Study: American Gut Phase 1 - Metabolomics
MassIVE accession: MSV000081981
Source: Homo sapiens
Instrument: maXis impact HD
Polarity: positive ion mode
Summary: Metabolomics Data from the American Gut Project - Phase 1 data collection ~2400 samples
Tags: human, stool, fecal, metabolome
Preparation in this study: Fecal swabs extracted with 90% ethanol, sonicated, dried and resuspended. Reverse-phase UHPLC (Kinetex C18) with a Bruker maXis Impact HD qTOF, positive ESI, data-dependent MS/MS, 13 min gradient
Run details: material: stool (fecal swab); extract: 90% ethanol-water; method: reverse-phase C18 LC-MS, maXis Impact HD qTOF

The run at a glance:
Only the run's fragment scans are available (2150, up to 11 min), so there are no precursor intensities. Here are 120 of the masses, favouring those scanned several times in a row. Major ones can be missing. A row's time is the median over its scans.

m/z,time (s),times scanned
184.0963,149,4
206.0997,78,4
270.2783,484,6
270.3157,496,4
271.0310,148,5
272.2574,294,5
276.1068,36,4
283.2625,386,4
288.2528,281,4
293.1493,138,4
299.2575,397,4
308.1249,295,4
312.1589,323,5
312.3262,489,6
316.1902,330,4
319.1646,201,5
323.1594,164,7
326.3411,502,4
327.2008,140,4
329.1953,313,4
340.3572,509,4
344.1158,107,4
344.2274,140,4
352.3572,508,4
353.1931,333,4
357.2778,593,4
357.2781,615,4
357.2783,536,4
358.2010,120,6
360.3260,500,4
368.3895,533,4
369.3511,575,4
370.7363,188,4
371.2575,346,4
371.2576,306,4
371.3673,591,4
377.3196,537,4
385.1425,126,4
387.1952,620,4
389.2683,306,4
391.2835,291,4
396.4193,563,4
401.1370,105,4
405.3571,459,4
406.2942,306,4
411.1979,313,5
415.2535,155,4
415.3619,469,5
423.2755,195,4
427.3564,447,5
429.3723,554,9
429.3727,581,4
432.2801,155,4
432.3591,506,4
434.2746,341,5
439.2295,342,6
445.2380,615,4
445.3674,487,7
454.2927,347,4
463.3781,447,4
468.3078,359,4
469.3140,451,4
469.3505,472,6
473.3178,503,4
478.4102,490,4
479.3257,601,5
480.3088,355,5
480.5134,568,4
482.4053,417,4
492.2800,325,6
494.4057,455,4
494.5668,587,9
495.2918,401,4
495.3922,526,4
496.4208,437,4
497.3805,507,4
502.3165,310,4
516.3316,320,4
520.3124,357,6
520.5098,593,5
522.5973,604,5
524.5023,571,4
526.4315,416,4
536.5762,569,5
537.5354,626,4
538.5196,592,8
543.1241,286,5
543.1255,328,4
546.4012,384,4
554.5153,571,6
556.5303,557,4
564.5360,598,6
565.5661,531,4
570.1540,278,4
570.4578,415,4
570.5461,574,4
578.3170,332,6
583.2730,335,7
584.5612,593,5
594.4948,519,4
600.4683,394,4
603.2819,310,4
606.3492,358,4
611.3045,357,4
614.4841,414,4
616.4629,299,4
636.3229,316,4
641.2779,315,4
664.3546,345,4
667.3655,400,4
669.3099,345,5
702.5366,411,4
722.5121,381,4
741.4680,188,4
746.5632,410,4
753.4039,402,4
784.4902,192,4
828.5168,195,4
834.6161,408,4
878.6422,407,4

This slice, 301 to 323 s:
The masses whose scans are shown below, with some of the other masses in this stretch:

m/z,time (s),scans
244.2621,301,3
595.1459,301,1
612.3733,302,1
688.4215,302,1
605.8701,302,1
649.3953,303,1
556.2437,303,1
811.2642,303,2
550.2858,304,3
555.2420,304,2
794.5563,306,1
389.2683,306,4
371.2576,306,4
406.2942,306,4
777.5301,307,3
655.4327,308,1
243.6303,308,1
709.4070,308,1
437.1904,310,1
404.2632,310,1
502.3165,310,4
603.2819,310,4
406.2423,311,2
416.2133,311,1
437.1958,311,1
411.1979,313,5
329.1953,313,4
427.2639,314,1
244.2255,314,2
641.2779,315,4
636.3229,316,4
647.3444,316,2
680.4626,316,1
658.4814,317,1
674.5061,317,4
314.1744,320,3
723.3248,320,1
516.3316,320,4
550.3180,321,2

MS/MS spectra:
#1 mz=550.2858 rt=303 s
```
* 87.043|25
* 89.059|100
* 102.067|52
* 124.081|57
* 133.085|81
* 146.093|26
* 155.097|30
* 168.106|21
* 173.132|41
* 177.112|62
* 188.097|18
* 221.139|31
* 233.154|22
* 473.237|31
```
Tentative composition C25H44NO12+. This scan alone may not settle the call. Estimated probability 0.77.
Fragment ions: 473.237 C23H37O10+ (loss of C2H7NO2) | 233.154 C15H21O2+ | 173.132 C13H17+ | 89.059 C4H9O2+ | 87.043 C4H7O2+

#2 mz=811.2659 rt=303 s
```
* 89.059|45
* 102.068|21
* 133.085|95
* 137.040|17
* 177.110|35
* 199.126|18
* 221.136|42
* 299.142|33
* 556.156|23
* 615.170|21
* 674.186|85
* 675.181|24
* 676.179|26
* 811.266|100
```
Small ions: 89.059 C4H9O2+. Commonly read as 89.059 (polyethylene glycol unit), though other structures fit.

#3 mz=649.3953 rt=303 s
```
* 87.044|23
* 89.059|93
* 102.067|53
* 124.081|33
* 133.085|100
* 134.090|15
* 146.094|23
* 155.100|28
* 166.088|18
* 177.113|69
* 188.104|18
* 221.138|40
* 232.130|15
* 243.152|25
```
Small ions: 89.059 C4H9O2+, 87.044 C4H7O2+. Commonly read as 89.059 (polyethylene glycol unit), though other structures fit.

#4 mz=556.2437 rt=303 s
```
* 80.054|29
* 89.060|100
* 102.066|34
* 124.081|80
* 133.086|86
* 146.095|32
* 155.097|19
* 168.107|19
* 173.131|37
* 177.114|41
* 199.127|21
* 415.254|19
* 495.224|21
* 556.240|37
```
Tentative composition C25H40NaO12+. What was isolated is the M+1 isotope of that ion.

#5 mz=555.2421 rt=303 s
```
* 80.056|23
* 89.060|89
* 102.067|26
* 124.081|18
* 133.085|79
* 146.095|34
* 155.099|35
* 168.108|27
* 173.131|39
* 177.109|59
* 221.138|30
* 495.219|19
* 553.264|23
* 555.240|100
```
Tentative composition C27H39O12+. This scan alone may not settle the call. Estimated probability 0.79.
Fragment ions: 555.240 C27H39O12+ (precursor) | 495.219 C25H35O10+ (loss of C2H4O2) | 173.131 C13H17+ | 89.060 C4H9O2+

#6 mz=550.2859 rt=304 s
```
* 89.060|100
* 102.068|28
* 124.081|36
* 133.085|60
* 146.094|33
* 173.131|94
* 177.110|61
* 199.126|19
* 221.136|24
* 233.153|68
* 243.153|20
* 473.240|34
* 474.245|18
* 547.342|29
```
Tentative composition C25H44NO12+. This scan alone may not settle the call. Estimated probability 0.81.
Fragment ions: 474.245 C23H38O10+• | 233.153 C15H21O2+ | 173.131 C13H17+ | 89.060 C4H9O2+

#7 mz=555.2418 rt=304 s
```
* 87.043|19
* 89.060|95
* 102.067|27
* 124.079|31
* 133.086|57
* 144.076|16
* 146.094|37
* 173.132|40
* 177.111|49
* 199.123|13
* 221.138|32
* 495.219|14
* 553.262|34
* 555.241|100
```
Tentative composition C27H39O12+. This scan alone may not settle the call. Estimated probability 0.79.
Fragment ions: 555.241 C27H39O12+ (precursor) | 495.219 C25H35O10+ (loss of C2H4O2) | 173.132 C13H17+ | 89.060 C4H9O2+ | 87.043 C4H7O2+

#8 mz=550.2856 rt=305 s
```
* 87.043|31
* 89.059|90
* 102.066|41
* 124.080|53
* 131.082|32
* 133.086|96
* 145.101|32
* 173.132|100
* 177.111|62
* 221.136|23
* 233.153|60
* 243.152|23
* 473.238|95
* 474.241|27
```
Tentative composition C25H44NO12+. This scan alone may not settle the call. Estimated probability 0.88.
Fragment ions: 473.238 C23H37O10+ (loss of C2H7NO2) | 233.153 C15H21O2+ | 173.132 C13H17+ | 145.101 C11H13+ | 89.059 C4H9O2+ | 87.043 C4H7O2+

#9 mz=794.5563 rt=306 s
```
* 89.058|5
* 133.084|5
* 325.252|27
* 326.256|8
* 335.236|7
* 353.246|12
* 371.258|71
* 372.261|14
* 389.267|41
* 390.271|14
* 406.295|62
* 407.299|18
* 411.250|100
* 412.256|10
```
Tentative composition C48H76NO8+. Another ion of the same compound would help confirm this. Estimated probability 0.76.
Fragment ions: 411.250 C26H35O4+ | 406.295 C24H40NO4+ | 389.267 C24H37O4+ | 371.258 C24H35O3+ | 353.246 C24H33O2+ | 335.236 C24H31O+ | 325.252 C23H33O+

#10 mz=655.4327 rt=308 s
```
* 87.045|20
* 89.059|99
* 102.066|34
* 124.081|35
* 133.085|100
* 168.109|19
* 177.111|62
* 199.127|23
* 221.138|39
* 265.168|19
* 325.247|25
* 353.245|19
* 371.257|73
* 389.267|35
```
Small ions: 89.059 C4H9O2+. Commonly read as 89.059 (polyethylene glycol unit), though other structures fit.

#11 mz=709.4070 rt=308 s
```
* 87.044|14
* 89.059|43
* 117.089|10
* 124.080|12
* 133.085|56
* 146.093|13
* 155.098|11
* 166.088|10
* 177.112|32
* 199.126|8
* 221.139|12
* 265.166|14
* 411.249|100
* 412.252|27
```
Tentative composition C41H53N6O5+. Estimated probability 0.77.
Fragment ions: 87.044 C4H7O2+

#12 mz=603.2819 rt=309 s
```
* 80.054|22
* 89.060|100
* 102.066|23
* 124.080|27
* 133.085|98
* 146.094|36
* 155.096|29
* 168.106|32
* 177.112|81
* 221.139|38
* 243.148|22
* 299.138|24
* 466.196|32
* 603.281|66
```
Small ions: 89.060 C4H9O2+. Commonly read as 89.060 (polyethylene glycol unit), though other structures fit.

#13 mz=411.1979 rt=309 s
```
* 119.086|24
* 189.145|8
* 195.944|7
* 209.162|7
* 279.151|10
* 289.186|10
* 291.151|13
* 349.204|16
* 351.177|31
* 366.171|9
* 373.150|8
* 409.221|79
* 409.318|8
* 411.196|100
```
Tentative composition C19H32NaO8+. This scan alone may not settle the call.

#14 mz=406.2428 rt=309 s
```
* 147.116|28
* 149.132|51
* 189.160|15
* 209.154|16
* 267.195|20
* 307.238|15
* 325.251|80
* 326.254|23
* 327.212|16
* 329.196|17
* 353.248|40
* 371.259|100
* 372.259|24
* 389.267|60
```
Composition C19H36NO8+; not identified further. This scan alone may not settle the call. Some main peaks are unassigned, so the spectrum may be mixed.

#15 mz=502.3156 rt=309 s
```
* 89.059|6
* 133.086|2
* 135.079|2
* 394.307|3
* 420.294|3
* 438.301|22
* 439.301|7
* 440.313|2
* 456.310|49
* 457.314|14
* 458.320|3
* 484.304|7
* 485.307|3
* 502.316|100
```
Likely formula C29H43NO6 ([M+H]+, ion C29H44NO6+). Estimated probability 0.70.
Fragment ions: 502.316 C29H44NO6+ (precursor) | 484.304 C29H42NO5+ (loss of H2O) | 456.310 C28H42NO4+ (loss of CH2O2) | 440.313 C28H42NO3+ (loss of CH2O3) | 394.307 C27H40NO+ (loss of C2H4O5) | 135.079 C9H11O+

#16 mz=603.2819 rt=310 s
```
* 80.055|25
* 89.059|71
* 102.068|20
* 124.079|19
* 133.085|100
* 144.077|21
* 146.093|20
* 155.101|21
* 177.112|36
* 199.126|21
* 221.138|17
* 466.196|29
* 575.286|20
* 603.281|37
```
Mass differences fit CO to 575.286. Small ions: 89.059 C4H9O2+. Commonly read as 89.059 (polyethylene glycol unit), though other structures fit.

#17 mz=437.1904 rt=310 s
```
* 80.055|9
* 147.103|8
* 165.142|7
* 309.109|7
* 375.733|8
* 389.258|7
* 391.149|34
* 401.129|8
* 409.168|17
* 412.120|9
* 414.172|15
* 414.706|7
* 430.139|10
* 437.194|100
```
Tentative composition C24H30NaO6+. This scan alone may not settle the call.

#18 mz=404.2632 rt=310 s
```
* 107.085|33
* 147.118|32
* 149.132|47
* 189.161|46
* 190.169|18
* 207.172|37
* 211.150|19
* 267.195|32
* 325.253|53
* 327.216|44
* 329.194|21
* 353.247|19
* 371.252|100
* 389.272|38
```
Likely formula C20H34O7 ([M+NH4]+, ion C20H38NO7+).

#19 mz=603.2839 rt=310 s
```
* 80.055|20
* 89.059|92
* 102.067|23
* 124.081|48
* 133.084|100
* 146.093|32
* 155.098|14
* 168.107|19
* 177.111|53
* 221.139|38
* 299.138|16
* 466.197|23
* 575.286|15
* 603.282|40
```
Mass differences fit CO to 575.286. Small ions: 89.059 C4H9O2+. Commonly read as 89.059 (polyethylene glycol unit), though other structures fit.

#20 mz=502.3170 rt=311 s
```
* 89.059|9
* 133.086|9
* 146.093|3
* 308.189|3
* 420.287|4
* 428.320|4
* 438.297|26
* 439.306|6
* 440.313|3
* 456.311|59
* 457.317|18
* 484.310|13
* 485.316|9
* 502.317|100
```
Tentative composition C29H44NO6+. This scan alone may not settle the call. Estimated probability 0.86.
Fragment ions: 502.317 C29H44NO6+ (precursor) | 456.311 C28H42NO4+ (loss of CH2O2) | 440.313 C28H42NO3+ (loss of CH2O3) | 439.306 C28H41NO3+• | 438.297 C28H40NO3+ (loss of CH2O2 + H2O) | 420.287 C28H38NO2+

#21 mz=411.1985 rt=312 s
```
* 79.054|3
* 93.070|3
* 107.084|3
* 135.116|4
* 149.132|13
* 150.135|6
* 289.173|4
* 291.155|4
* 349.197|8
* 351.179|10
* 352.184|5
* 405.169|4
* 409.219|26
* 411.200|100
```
Small ions: 149.132 C11H17+, 135.116 C10H15+, 93.070 C7H9+, 79.054 C6H7+.

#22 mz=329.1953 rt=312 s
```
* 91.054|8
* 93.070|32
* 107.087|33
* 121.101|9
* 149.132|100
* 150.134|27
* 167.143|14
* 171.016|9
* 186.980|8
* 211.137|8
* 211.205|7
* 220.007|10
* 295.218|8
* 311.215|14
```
Likely formula C17H28O6 ([M+H]+, ion C17H29O6+). Estimated probability 0.82.
Structure candidates for C17H28O6 [M+H]+, most likely first: 2-(1-adamantylmethoxy)-6-(hydroxymethyl)oxane-3,4,5-triol, OCC1OC(OCC23CC4CC(CC(C4)C2)C3)C(O)C(O)C1O, p=0.13 | CC(C)C1=C(OC2OC(CO)C(O)C(O)C2O)CC(C)(C)C=C1, p=0.03 | something else, p=0.84
Fragment ions: 211.205 C14H27O+ (loss of C3H2O5) | 167.143 C11H19O+ (loss of C6H10O5) | 149.132 C11H17+ (loss of C6H12O6) | 121.101 C9H13+ | 93.070 C7H9+ | 91.054 C7H7+

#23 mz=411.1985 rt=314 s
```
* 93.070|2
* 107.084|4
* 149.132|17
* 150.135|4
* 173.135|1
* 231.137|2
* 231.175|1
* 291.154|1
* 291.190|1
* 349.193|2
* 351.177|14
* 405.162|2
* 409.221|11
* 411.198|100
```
Composition C19H32NaO8+; not identified further. This scan alone may not settle the call. Estimated probability 0.93.
Fragment ions: 411.198 C19H32NaO8+ (precursor) | 351.177 C17H28NaO6+ (loss of C2H4O2) | 291.190 C16H28NaO3+ (loss of C3H4O5) | 291.154 C15H24NaO4+ (loss of C4H8O4) | 149.132 C11H17+ | 93.070 C7H9+

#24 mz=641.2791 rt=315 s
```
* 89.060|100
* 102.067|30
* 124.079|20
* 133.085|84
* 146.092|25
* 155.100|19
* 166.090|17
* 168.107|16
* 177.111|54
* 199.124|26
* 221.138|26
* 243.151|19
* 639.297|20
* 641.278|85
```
Tentative composition C29H46NaO14+. This scan alone may not settle the call. Estimated probability 0.70.
Fragment ions: 641.278 C29H46NaO14+ (precursor) | 89.060 C4H9O2+

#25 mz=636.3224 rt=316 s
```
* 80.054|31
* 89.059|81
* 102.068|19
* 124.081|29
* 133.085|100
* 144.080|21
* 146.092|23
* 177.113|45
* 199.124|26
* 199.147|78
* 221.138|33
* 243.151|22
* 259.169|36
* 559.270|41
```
Tentative composition C29H50NO14+. Another ion of the same compound would help confirm this. Estimated probability 0.67.
Fragment ions: 559.270 C27H43O12+ (loss of C2H7NO2) | 259.169 C17H23O2+ | 199.147 C15H19+ | 89.059 C4H9O2+

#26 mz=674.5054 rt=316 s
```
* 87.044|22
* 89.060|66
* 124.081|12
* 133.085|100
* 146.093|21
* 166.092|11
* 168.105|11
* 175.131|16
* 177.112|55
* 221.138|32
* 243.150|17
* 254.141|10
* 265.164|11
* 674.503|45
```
[M+NH4]+ of C33H68O12; best candidate, uncertain: PPG (11), CC(O)COC(C)COC(C)COC(C)COC(C)COC(C)COC(C)COC(C)COC(C)COC(C)COC(C)CO. This scan alone may not settle the call. Estimated probability 0.56.
Structure candidates for C33H68O12 [M+NH4]+, most likely first: PPG (11), CC(O)COC(C)COC(C)COC(C)COC(C)COC(C)COC(C)COC(C)COC(C)COC(C)COC(C)CO, p=0.56 | something else, p=0.44
Fragment ions: 674.503 C33H72NO12+ (precursor) | 265.164 C12H25O6+ | 175.131 C9H19O3+ | 89.060 C4H9O2+ | 87.044 C4H7O2+

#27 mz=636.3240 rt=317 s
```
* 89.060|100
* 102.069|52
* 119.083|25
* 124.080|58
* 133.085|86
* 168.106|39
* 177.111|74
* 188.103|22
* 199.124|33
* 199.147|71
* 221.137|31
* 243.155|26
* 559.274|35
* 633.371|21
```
Tentative composition C29H50NO14+. Another ion of the same compound would help confirm this. Estimated probability 0.64.
Fragment ions: 559.274 C27H43O12+ (loss of C2H7NO2) | 199.147 C15H19+ | 89.060 C4H9O2+

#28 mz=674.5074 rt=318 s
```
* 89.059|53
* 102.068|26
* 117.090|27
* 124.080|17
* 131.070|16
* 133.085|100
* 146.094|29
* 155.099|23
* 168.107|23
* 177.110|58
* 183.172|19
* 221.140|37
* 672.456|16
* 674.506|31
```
Tentative composition C33H72NO12+. This scan alone may not settle the call. Estimated probability 0.73.
Fragment ions: 674.506 C33H72NO12+ (precursor) | 117.090 C6H13O2+ | 89.059 C4H9O2+

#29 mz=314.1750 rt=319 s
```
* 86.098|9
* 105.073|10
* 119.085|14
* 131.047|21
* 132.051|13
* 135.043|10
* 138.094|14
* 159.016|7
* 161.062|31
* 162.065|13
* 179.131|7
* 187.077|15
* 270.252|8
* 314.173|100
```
Tentative composition C19H24NO3+.

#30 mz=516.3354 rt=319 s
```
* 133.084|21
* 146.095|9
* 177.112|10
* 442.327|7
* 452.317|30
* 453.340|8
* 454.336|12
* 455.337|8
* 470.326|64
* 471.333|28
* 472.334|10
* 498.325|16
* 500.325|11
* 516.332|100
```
Tentative composition C27H50NO6S+. Estimated probability 0.70.
Fragment ions: 516.332 C27H50NO6S+ (precursor) | 498.325 C27H48NO5S+ (loss of H2O) | 470.326 C26H48NO4S+ (loss of CH2O2) | 455.337 C26H47O6+ (loss of CH3NS) | 452.317 C26H46NO3S+ (loss of CH2O2 + H2O) | 146.095 C10H12N+

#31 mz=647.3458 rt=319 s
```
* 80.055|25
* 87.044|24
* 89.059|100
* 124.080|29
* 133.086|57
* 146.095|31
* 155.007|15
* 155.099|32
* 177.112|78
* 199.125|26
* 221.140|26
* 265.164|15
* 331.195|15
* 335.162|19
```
Small ions: 146.095 C10H12N+, 89.059 C4H9O2+, 87.044 C4H7O2+. Commonly read as 89.059 (polyethylene glycol unit), though other structures fit.

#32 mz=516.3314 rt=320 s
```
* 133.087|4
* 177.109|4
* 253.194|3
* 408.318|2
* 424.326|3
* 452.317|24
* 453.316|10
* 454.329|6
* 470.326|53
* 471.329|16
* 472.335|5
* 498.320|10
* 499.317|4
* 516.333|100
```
Tentative composition C30H46NO6+. Estimated probability 0.67.
Fragment ions: 516.333 C30H46NO6+ (precursor) | 498.320 C30H44NO5+ (loss of H2O) | 470.326 C29H44NO4+ (loss of CH2O2) | 454.329 C29H44NO3+ (loss of CH2O3) | 253.194 C19H25+

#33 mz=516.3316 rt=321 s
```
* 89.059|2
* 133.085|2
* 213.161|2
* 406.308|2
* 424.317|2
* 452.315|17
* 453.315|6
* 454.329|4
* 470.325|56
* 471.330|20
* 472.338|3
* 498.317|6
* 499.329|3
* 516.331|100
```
Tentative composition C30H46NO6+. Estimated probability 0.67.
Fragment ions: 516.331 C30H46NO6+ (precursor) | 498.317 C30H44NO5+ (loss of H2O) | 472.338 C29H46NO4+ (loss of CO2) | 470.325 C29H44NO4+ (loss of CH2O2) | 454.329 C29H44NO3+ (loss of CH2O3) | 452.315 C29H42NO3+ (loss of CH2O2 + H2O)

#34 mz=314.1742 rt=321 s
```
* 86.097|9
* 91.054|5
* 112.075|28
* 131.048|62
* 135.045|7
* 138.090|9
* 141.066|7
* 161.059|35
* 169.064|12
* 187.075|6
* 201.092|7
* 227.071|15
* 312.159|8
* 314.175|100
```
Composition C19H24NO3+; not identified further. Estimated probability 1.00. Class: Benzodioxoles.
Fragment ions: 314.175 C19H24NO3+ (precursor) | 187.075 C12H11O2+ (loss of C7H13NO) | 169.064 C12H9O+ (loss of C7H15NO2) | 161.059 C10H9O2+ (loss of C9H15NO) | 138.090 C8H12NO+ (loss of C11H12O2) | 131.048 C9H7O+ (loss of C10H17NO2) | 112.075 C6H10NO+ | 91.054 C7H7+ | 86.097 C5H12N+

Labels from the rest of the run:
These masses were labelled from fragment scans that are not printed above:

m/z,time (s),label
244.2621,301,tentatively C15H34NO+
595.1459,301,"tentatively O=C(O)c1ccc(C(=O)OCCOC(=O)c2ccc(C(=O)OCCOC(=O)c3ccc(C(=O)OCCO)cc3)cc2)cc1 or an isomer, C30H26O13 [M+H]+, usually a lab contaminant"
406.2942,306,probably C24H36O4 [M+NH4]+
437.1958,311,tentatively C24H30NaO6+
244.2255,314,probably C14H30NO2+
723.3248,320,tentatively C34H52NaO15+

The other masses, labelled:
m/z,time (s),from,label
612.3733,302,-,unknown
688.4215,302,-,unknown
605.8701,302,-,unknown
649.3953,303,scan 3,unknown
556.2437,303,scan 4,perhaps an isotope peak of C25H40NaO12+
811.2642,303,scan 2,unknown
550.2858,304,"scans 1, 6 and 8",tentatively C25H44NO12+
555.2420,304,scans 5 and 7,tentatively C27H39O12+
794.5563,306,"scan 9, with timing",probably [2M+NH4]+ of the molecule that gives 406.2942 (C24H36O4)
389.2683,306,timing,probably [M+H]+ of the molecule that gives 406.2942 (C24H36O4)
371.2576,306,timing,probably [M+H-H2O]+ of the molecule that gives 406.2942 (C24H36O4)
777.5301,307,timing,probably [2M+H]+ of the molecule that gives 406.2942 (C24H36O4)
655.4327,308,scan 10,unknown
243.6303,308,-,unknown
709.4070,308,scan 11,tentatively C41H53N6O5+
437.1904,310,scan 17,tentatively C24H30NaO6+
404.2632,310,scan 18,probably C20H34O7 [M+NH4]+
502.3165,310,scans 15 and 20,probably C29H43NO6 [M+H]+
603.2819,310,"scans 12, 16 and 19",unknown
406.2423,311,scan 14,probably C19H36NO8+ (the spectrum may be mixed)
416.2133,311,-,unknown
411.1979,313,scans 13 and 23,tentatively C19H32NaO8+
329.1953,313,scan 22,probably C17H28O6 [M+H]+
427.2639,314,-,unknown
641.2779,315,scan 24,tentatively C29H46NaO14+
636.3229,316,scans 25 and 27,tentatively C29H50NO14+
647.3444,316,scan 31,unknown
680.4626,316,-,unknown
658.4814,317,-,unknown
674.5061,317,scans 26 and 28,"tentatively PPG (11), C33H68O12 [M+NH4]+, usually a lab contaminant"
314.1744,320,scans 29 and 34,tentatively C19H24NO3+
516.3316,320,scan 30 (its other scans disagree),tentatively C27H50NO6S+
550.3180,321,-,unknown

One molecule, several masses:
- At 306 s, 5 masses probably come from one molecule, C24H36O4: 406.2942 [M+NH4]+, 389.2683 [M+H]+, 371.2576 [M+H-H2O]+, 777.5301 [2M+H]+ and 794.5563 [2M+NH4]+.